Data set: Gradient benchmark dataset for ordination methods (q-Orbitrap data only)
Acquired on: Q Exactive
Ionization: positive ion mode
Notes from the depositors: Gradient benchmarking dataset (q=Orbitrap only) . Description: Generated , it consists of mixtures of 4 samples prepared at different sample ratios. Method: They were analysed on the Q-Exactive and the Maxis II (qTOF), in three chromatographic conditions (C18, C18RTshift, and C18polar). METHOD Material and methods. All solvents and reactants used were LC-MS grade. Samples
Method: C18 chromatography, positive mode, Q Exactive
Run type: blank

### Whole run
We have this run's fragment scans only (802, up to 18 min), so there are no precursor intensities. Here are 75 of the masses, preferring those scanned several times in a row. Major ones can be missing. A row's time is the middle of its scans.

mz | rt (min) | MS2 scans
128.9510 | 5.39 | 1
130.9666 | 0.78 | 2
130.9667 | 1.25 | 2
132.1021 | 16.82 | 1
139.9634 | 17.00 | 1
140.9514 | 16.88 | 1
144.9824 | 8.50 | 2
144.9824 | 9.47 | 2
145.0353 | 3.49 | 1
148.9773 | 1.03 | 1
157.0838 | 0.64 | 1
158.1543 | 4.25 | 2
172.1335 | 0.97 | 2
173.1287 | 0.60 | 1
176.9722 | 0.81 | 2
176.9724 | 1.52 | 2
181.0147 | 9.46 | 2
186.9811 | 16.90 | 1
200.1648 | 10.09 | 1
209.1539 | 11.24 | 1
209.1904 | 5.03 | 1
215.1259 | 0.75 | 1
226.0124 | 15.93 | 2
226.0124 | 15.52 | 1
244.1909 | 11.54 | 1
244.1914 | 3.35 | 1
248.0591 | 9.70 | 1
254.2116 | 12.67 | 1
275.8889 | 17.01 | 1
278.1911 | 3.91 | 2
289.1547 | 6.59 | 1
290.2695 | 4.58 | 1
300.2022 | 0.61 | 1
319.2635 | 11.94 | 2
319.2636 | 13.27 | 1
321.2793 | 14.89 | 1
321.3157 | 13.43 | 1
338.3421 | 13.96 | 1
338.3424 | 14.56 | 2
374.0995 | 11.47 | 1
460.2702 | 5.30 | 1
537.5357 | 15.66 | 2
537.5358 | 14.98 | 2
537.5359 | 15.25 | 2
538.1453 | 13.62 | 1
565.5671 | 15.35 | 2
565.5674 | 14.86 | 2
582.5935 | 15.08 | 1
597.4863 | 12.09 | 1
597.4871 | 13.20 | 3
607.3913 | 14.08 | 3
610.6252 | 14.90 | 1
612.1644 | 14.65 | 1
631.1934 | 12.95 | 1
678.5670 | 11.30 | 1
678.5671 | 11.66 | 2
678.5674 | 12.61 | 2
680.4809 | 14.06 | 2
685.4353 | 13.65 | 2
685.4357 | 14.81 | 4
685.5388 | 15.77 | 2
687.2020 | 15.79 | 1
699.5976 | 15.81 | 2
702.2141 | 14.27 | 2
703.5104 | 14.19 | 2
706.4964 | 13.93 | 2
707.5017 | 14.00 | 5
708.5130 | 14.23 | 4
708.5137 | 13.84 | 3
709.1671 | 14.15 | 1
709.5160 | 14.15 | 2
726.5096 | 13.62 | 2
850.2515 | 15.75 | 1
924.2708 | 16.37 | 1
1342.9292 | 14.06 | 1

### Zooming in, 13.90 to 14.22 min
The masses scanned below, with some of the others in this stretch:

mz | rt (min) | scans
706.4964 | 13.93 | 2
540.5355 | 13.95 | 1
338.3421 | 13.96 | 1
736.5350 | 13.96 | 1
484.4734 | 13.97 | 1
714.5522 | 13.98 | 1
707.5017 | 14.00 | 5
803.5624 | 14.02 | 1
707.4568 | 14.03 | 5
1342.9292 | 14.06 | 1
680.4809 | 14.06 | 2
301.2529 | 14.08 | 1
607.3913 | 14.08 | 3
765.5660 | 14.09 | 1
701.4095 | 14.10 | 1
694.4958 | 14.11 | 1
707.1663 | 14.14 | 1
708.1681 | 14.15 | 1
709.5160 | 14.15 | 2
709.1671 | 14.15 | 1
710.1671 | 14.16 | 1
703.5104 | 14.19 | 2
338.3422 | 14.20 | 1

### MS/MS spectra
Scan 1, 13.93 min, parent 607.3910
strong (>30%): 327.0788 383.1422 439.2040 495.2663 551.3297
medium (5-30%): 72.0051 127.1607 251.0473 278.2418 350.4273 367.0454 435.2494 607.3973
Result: Likely formula C38H55O4P ([M+H]+, ion C38H56O4P+). Estimated probability 0.96. Class: Organic phosphoric acids and derivatives.
Candidates for C38H55O4P [M+H]+, with the chance of each:
CC(C)(C)c1ccc(OP(=O)(Oc2ccc(C(C)(C)C)cc2C(C)(C)C)Oc2ccc(C(C)(C)C)cc2C(C)(C)C)cc1 (in silico) 0.15
(2-tert-butylphenyl) bis(2,4-ditert-butylphenyl) phosphate, CC(C)(C)c1ccc(OP(=O)(Oc2ccccc2C(C)(C)C)Oc2ccc(C(C)(C)C)cc2C(C)(C)C)c(C(C)(C)C)c1 0.14
other 0.71
Peak assignments:
m/z 251.0473 C12H12O4P+
m/z 327.0788 C18H16O4P+
m/z 383.1422 C22H24O4P+
m/z 439.2040 C26H32O4P+
m/z 495.2663 C30H40O4P+
m/z 551.3297 C34H48O4P+ (loss of C4H8)
m/z 607.3973 C38H56O4P+ (precursor)

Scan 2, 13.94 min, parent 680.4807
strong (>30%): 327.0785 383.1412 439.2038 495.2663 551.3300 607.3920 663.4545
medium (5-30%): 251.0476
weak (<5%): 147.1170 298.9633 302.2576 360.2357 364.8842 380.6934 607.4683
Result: Likely Tris(2,4-di-tert-butylphenyl)phosphate, CC(C)(C)c1ccc(OP(=O)(Oc2ccc(C(C)(C)C)cc2C(C)(C)C)Oc2ccc(C(C)(C)C)cc2C(C)(C)C)c(C(C)(C)C)c1 (C42H63O4P, [M+NH4]+). Estimated probability 0.83. Class: Organic phosphoric acids and derivatives.
Candidates for C42H63O4P [M+NH4]+, with the chance of each:
Tris(2,4-di-tert-butylphenyl)phosphate, CC(C)(C)c1ccc(OP(=O)(Oc2ccc(C(C)(C)C)cc2C(C)(C)C)Oc2ccc(C(C)(C)C)cc2C(C)(C)C)c(C(C)(C)C)c1 0.83
other 0.17
Peak assignments:
m/z 147.1170 C11H15+
m/z 251.0476 C12H12O4P+
m/z 327.0785 C18H16O4P+
m/z 383.1412 C22H24O4P+
m/z 439.2038 C26H32O4P+
m/z 495.2663 C30H40O4P+
m/z 551.3300 C34H48O4P+
m/z 607.3920 C38H56O4P+ (loss of C4H11N)
m/z 663.4545 C42H64O4P+ (loss of NH3)

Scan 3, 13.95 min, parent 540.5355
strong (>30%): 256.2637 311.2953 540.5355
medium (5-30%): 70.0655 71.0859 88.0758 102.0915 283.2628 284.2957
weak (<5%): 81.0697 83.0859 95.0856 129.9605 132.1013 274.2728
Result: Ion formula C34H70NO3+; adduct and structure open. Estimated probability 0.99.
Peak assignments:
m/z 70.0655 C4H8N+
m/z 71.0859 C5H11+
m/z 81.0697 C6H9+
m/z 83.0859 C6H11+
m/z 88.0758 C4H10NO+
m/z 95.0856 C7H11+
m/z 102.0915 C5H12NO+
m/z 132.1013 C6H14NO2+
m/z 256.2637 C16H34NO+
m/z 283.2628 C18H35O2+
m/z 284.2957 C18H38NO+
m/z 311.2953 C20H39O2+
m/z 540.5355 C34H70NO3+ (precursor)

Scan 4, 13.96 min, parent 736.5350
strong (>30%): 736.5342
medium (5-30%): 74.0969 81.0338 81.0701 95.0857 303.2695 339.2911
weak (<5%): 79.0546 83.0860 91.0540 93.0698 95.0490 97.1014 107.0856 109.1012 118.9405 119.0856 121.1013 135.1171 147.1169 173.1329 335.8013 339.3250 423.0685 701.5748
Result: Tentatively the lipid HexCer 34:2;O3 (C40H75NO9, [M+Na]+). Another ion of the same compound would help confirm this. Estimated probability 0.59.
Peak assignments:
m/z 74.0969 C4H12N+
m/z 79.0546 C6H7+
m/z 81.0338 C5H5O+
m/z 81.0701 C6H9+
m/z 83.0860 C6H11+
m/z 91.0540 C7H7+
m/z 93.0698 C7H9+
m/z 95.0490 C6H7O+
m/z 95.0857 C7H11+
m/z 97.1014 C7H13+
m/z 107.0856 C8H11+
m/z 109.1012 C8H13+
m/z 119.0856 C9H11+
m/z 121.1013 C9H13+
m/z 135.1171 C10H15+
m/z 147.1169 C11H15+
m/z 173.1329 C13H17+
m/z 303.2695 C21H35O+
m/z 339.2911 C22H38NNa+•
m/z 339.3250 C22H43O2+
m/z 736.5342 C40H75NNaO9+ (precursor)

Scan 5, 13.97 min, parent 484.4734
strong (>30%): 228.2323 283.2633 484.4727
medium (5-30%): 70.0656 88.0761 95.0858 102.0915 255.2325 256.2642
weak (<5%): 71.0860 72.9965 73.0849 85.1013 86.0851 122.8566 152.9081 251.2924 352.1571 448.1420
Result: Tentative composition C30H62NO3+. Estimated probability 0.75.
Peak assignments:
m/z 70.0656 C4H8N+
m/z 71.0860 C5H11+
m/z 85.1013 C6H13+
m/z 88.0761 C4H10NO+
m/z 95.0858 C7H11+
m/z 102.0915 C5H12NO+
m/z 228.2323 C14H30NO+
m/z 255.2325 C16H31O2+
m/z 256.2642 C16H34NO+
m/z 283.2633 C18H35O2+
m/z 484.4727 C30H62NO3+ (precursor)

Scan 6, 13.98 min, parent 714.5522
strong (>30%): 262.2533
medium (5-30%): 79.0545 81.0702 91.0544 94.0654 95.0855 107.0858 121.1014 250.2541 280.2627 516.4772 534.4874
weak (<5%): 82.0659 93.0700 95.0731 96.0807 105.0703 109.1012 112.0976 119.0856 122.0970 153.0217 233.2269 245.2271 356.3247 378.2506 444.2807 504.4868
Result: Appears at about the same time as scan 4, and together they fit one molecule, C40H75NO9, as [M+Na]+ there and [M+H]+ here. So this ion is probably C40H76NO9+.
Peak assignments:
m/z 79.0545 C6H7+
m/z 81.0702 C6H9+
m/z 82.0659 C5H8N+
m/z 91.0544 C7H7+
m/z 93.0700 C7H9+
m/z 94.0654 C6H8N+
m/z 95.0855 C7H11+
m/z 105.0703 C8H9+
m/z 107.0858 C8H11+
m/z 109.1012 C8H13+
m/z 119.0856 C9H11+
m/z 121.1014 C9H13+
m/z 122.0970 C8H12N+
m/z 250.2541 C17H32N+
m/z 262.2533 C18H32N+
m/z 516.4772 C34H62NO2+
m/z 534.4874 C34H64NO3+

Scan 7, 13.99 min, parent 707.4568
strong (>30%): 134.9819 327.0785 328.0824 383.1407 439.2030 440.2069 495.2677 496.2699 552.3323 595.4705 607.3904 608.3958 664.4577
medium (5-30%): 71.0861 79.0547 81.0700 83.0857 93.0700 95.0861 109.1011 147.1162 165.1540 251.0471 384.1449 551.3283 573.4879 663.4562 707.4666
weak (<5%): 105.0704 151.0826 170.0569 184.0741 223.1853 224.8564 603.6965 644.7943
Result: Low-mass fragments fit 109.1011 C8H13+, 95.0861 C7H11+, 93.0700 C7H9+, 83.0857 C6H11+, 81.0700 C6H9+, 79.0547 C6H7+, 71.0861 C5H11+.

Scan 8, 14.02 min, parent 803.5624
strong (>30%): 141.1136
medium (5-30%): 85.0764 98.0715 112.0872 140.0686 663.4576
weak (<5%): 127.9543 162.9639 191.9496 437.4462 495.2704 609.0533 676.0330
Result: Low-mass fragments fit 141.1136 C6H13N4+, 112.0872 C5H10N3+, 98.0715 C4H8N3+, 85.0764 C4H9N2+.

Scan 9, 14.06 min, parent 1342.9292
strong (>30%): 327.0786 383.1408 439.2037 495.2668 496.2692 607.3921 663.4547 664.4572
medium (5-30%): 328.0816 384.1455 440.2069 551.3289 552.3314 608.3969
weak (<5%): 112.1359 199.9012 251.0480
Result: Comes out with scan 2, and the two masses fit one molecule, C42H63O4P, as [M+NH4]+ there and [2M+NH4]+ here. So this ion is probably C84H130NO8P2+.

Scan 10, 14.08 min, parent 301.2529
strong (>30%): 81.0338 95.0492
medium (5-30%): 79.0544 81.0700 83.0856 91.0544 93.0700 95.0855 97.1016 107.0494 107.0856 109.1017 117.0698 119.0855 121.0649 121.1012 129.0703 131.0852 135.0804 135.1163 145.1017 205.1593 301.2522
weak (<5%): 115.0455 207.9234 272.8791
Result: Ion formula C21H33O+; adduct and structure open. Estimated probability 0.98.
Candidates for C21H32O [M+H]+, with the chance of each:
2-[(1E,8Z,11Z)-heptadeca-1,8,11-trienyl]furan, CCCCCC=CCC=CCCCCCC=Cc1ccco1 0.19
other 0.81
Peak assignments:
m/z 79.0544 C6H7+
m/z 81.0338 C5H5O+
m/z 81.0700 C6H9+
m/z 83.0856 C6H11+
m/z 91.0544 C7H7+
m/z 93.0700 C7H9+
m/z 95.0492 C6H7O+
m/z 95.0855 C7H11+
m/z 97.1016 C7H13+
m/z 107.0494 C7H7O+
m/z 107.0856 C8H11+
m/z 109.1017 C8H13+
m/z 117.0698 C9H9+
m/z 119.0855 C9H11+
m/z 121.0649 C8H9O+
m/z 121.1012 C9H13+
m/z 129.0703 C10H9+
m/z 131.0852 C10H11+
m/z 135.0804 C9H11O+
m/z 135.1163 C10H15+
m/z 145.1017 C11H13+
m/z 205.1593 C14H21O+ (loss of C7H12)
m/z 301.2522 C21H33O+ (precursor)

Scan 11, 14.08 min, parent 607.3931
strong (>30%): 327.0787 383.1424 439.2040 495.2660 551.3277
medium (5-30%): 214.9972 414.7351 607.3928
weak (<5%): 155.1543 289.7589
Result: Likely formula C38H55O4P ([M+H]+, ion C38H56O4P+). Estimated probability 0.96. Class: Organic phosphoric acids and derivatives.
Candidates for C38H55O4P [M+H]+, with the chance of each:
CC(C)(C)c1ccc(OP(=O)(Oc2ccc(C(C)(C)C)cc2C(C)(C)C)Oc2ccc(C(C)(C)C)cc2C(C)(C)C)cc1 (in silico) 0.15
(2-tert-butylphenyl) bis(2,4-ditert-butylphenyl) phosphate, CC(C)(C)c1ccc(OP(=O)(Oc2ccccc2C(C)(C)C)Oc2ccc(C(C)(C)C)cc2C(C)(C)C)c(C(C)(C)C)c1 0.14
other 0.71
Peak assignments:
m/z 327.0787 C18H16O4P+
m/z 383.1424 C22H24O4P+
m/z 439.2040 C26H32O4P+
m/z 495.2660 C30H40O4P+
m/z 551.3277 C34H48O4P+ (loss of C4H8)
m/z 607.3928 C38H56O4P+ (precursor)

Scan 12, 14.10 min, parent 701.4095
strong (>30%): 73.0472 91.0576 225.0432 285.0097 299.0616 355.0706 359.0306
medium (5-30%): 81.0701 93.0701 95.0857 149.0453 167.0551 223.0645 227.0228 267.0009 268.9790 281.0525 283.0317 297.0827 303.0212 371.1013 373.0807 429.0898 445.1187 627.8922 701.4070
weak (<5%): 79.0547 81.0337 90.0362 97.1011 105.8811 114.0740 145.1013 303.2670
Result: Appears at about the same time as scan 2, and the two masses fit one molecule, C42H63O4P, as [M+NH4]+ there and [M+K]+ here. Going by this scan only: Low-mass fragments fit 95.0857 C7H11+, 93.0701 C7H9+, 81.0701 C6H9+.

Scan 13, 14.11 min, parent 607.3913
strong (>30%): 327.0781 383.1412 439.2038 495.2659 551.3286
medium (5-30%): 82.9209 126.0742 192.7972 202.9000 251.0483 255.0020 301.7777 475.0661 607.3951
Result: Likely formula C38H55O4P ([M+H]+, ion C38H56O4P+). Estimated probability 0.95. Class: Organic phosphoric acids and derivatives.
Candidates for C38H55O4P [M+H]+, with the chance of each:
CC(C)(C)c1ccc(OP(=O)(Oc2ccc(C(C)(C)C)cc2C(C)(C)C)Oc2ccc(C(C)(C)C)cc2C(C)(C)C)cc1 (in silico) 0.15
(2-tert-butylphenyl) bis(2,4-ditert-butylphenyl) phosphate, CC(C)(C)c1ccc(OP(=O)(Oc2ccccc2C(C)(C)C)Oc2ccc(C(C)(C)C)cc2C(C)(C)C)c(C(C)(C)C)c1 0.14
other 0.71
Peak assignments:
m/z 327.0781 C18H16O4P+
m/z 383.1412 C22H24O4P+
m/z 439.2038 C26H32O4P+
m/z 495.2659 C30H40O4P+
m/z 551.3286 C34H48O4P+ (loss of C4H8)
m/z 607.3951 C38H56O4P+ (precursor)

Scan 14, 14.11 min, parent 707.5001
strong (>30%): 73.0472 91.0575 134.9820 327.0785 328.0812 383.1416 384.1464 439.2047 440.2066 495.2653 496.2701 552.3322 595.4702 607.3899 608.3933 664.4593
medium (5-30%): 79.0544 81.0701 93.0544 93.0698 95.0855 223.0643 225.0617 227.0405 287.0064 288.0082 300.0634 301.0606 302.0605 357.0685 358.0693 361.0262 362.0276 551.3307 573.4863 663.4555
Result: Low-mass fragments fit 95.0855 C7H11+, 93.0698 C7H9+, 93.0544 C3H9O3+, 81.0701 C6H9+, 79.0544 C6H7+.

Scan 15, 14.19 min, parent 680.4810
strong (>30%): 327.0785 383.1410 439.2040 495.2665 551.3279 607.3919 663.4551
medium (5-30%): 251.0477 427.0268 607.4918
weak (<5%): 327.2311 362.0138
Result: Likely Tris(2,4-di-tert-butylphenyl)phosphate, CC(C)(C)c1ccc(OP(=O)(Oc2ccc(C(C)(C)C)cc2C(C)(C)C)Oc2ccc(C(C)(C)C)cc2C(C)(C)C)c(C(C)(C)C)c1 (C42H63O4P, [M+NH4]+). Estimated probability 0.83. Class: Organic phosphoric acids and derivatives.
Candidates for C42H63O4P [M+NH4]+, with the chance of each:
Tris(2,4-di-tert-butylphenyl)phosphate, CC(C)(C)c1ccc(OP(=O)(Oc2ccc(C(C)(C)C)cc2C(C)(C)C)Oc2ccc(C(C)(C)C)cc2C(C)(C)C)c(C(C)(C)C)c1 0.83
other 0.17
Peak assignments:
m/z 251.0477 C12H12O4P+
m/z 327.0785 C18H16O4P+
m/z 383.1410 C22H24O4P+
m/z 439.2040 C26H32O4P+
m/z 495.2665 C30H40O4P+
m/z 551.3279 C34H48O4P+
m/z 607.3919 C38H56O4P+ (loss of C4H11N)
m/z 663.4551 C42H64O4P+ (loss of NH3)

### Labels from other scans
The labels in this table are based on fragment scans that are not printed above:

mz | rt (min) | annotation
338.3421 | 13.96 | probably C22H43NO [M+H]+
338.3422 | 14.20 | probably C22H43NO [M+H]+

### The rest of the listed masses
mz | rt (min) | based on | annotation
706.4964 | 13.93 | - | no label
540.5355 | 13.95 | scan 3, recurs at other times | C34H70NO3+ (perhaps background, or a peak's tail)
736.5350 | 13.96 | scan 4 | tentatively HexCer 34:2;O3, C40H75NO9 [M+Na]+
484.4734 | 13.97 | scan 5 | tentatively C30H62NO3+
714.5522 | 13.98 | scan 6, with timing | probably [M+H]+ of the molecule that gives 736.5350 (tentatively HexCer 34:2;O3)
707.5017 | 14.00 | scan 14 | no label
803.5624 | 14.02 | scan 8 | no label
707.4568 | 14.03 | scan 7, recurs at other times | no label (perhaps background, or a peak's tail)
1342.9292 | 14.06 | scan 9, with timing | probably [2M+NH4]+ of the molecule that gives 680.4809 (likely Tris(2,4-di-tert-butylphenyl)phosphate), usually a lab contaminant
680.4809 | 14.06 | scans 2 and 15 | likely Tris(2,4-di-tert-butylphenyl)phosphate, C42H63O4P [M+NH4]+, usually a lab contaminant
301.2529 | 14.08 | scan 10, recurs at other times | C21H33O+ (perhaps background, or a peak's tail)
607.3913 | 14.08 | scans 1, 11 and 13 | probably C38H55O4P [M+H]+
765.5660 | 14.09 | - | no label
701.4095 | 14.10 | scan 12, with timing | probably [M+K]+ of the molecule that gives 680.4809 (likely Tris(2,4-di-tert-butylphenyl)phosphate), usually a lab contaminant
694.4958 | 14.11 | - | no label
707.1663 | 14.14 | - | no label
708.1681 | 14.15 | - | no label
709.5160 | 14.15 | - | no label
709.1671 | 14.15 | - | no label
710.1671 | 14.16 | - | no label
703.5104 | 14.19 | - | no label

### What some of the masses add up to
- At 13.96 min, 2 masses probably come from one molecule, tentatively HexCer 34:2;O3 (C40H75NO9): 736.5350 [M+Na]+ and 714.5522 [M+H]+.
- At 14.06 min, 3 masses probably come from one molecule, likely Tris(2,4-di-tert-butylphenyl)phosphate (C42H63O4P), usually a lab contaminant: 680.4809 [M+NH4]+, 701.4095 [M+K]+ and 1342.9292 [2M+NH4]+.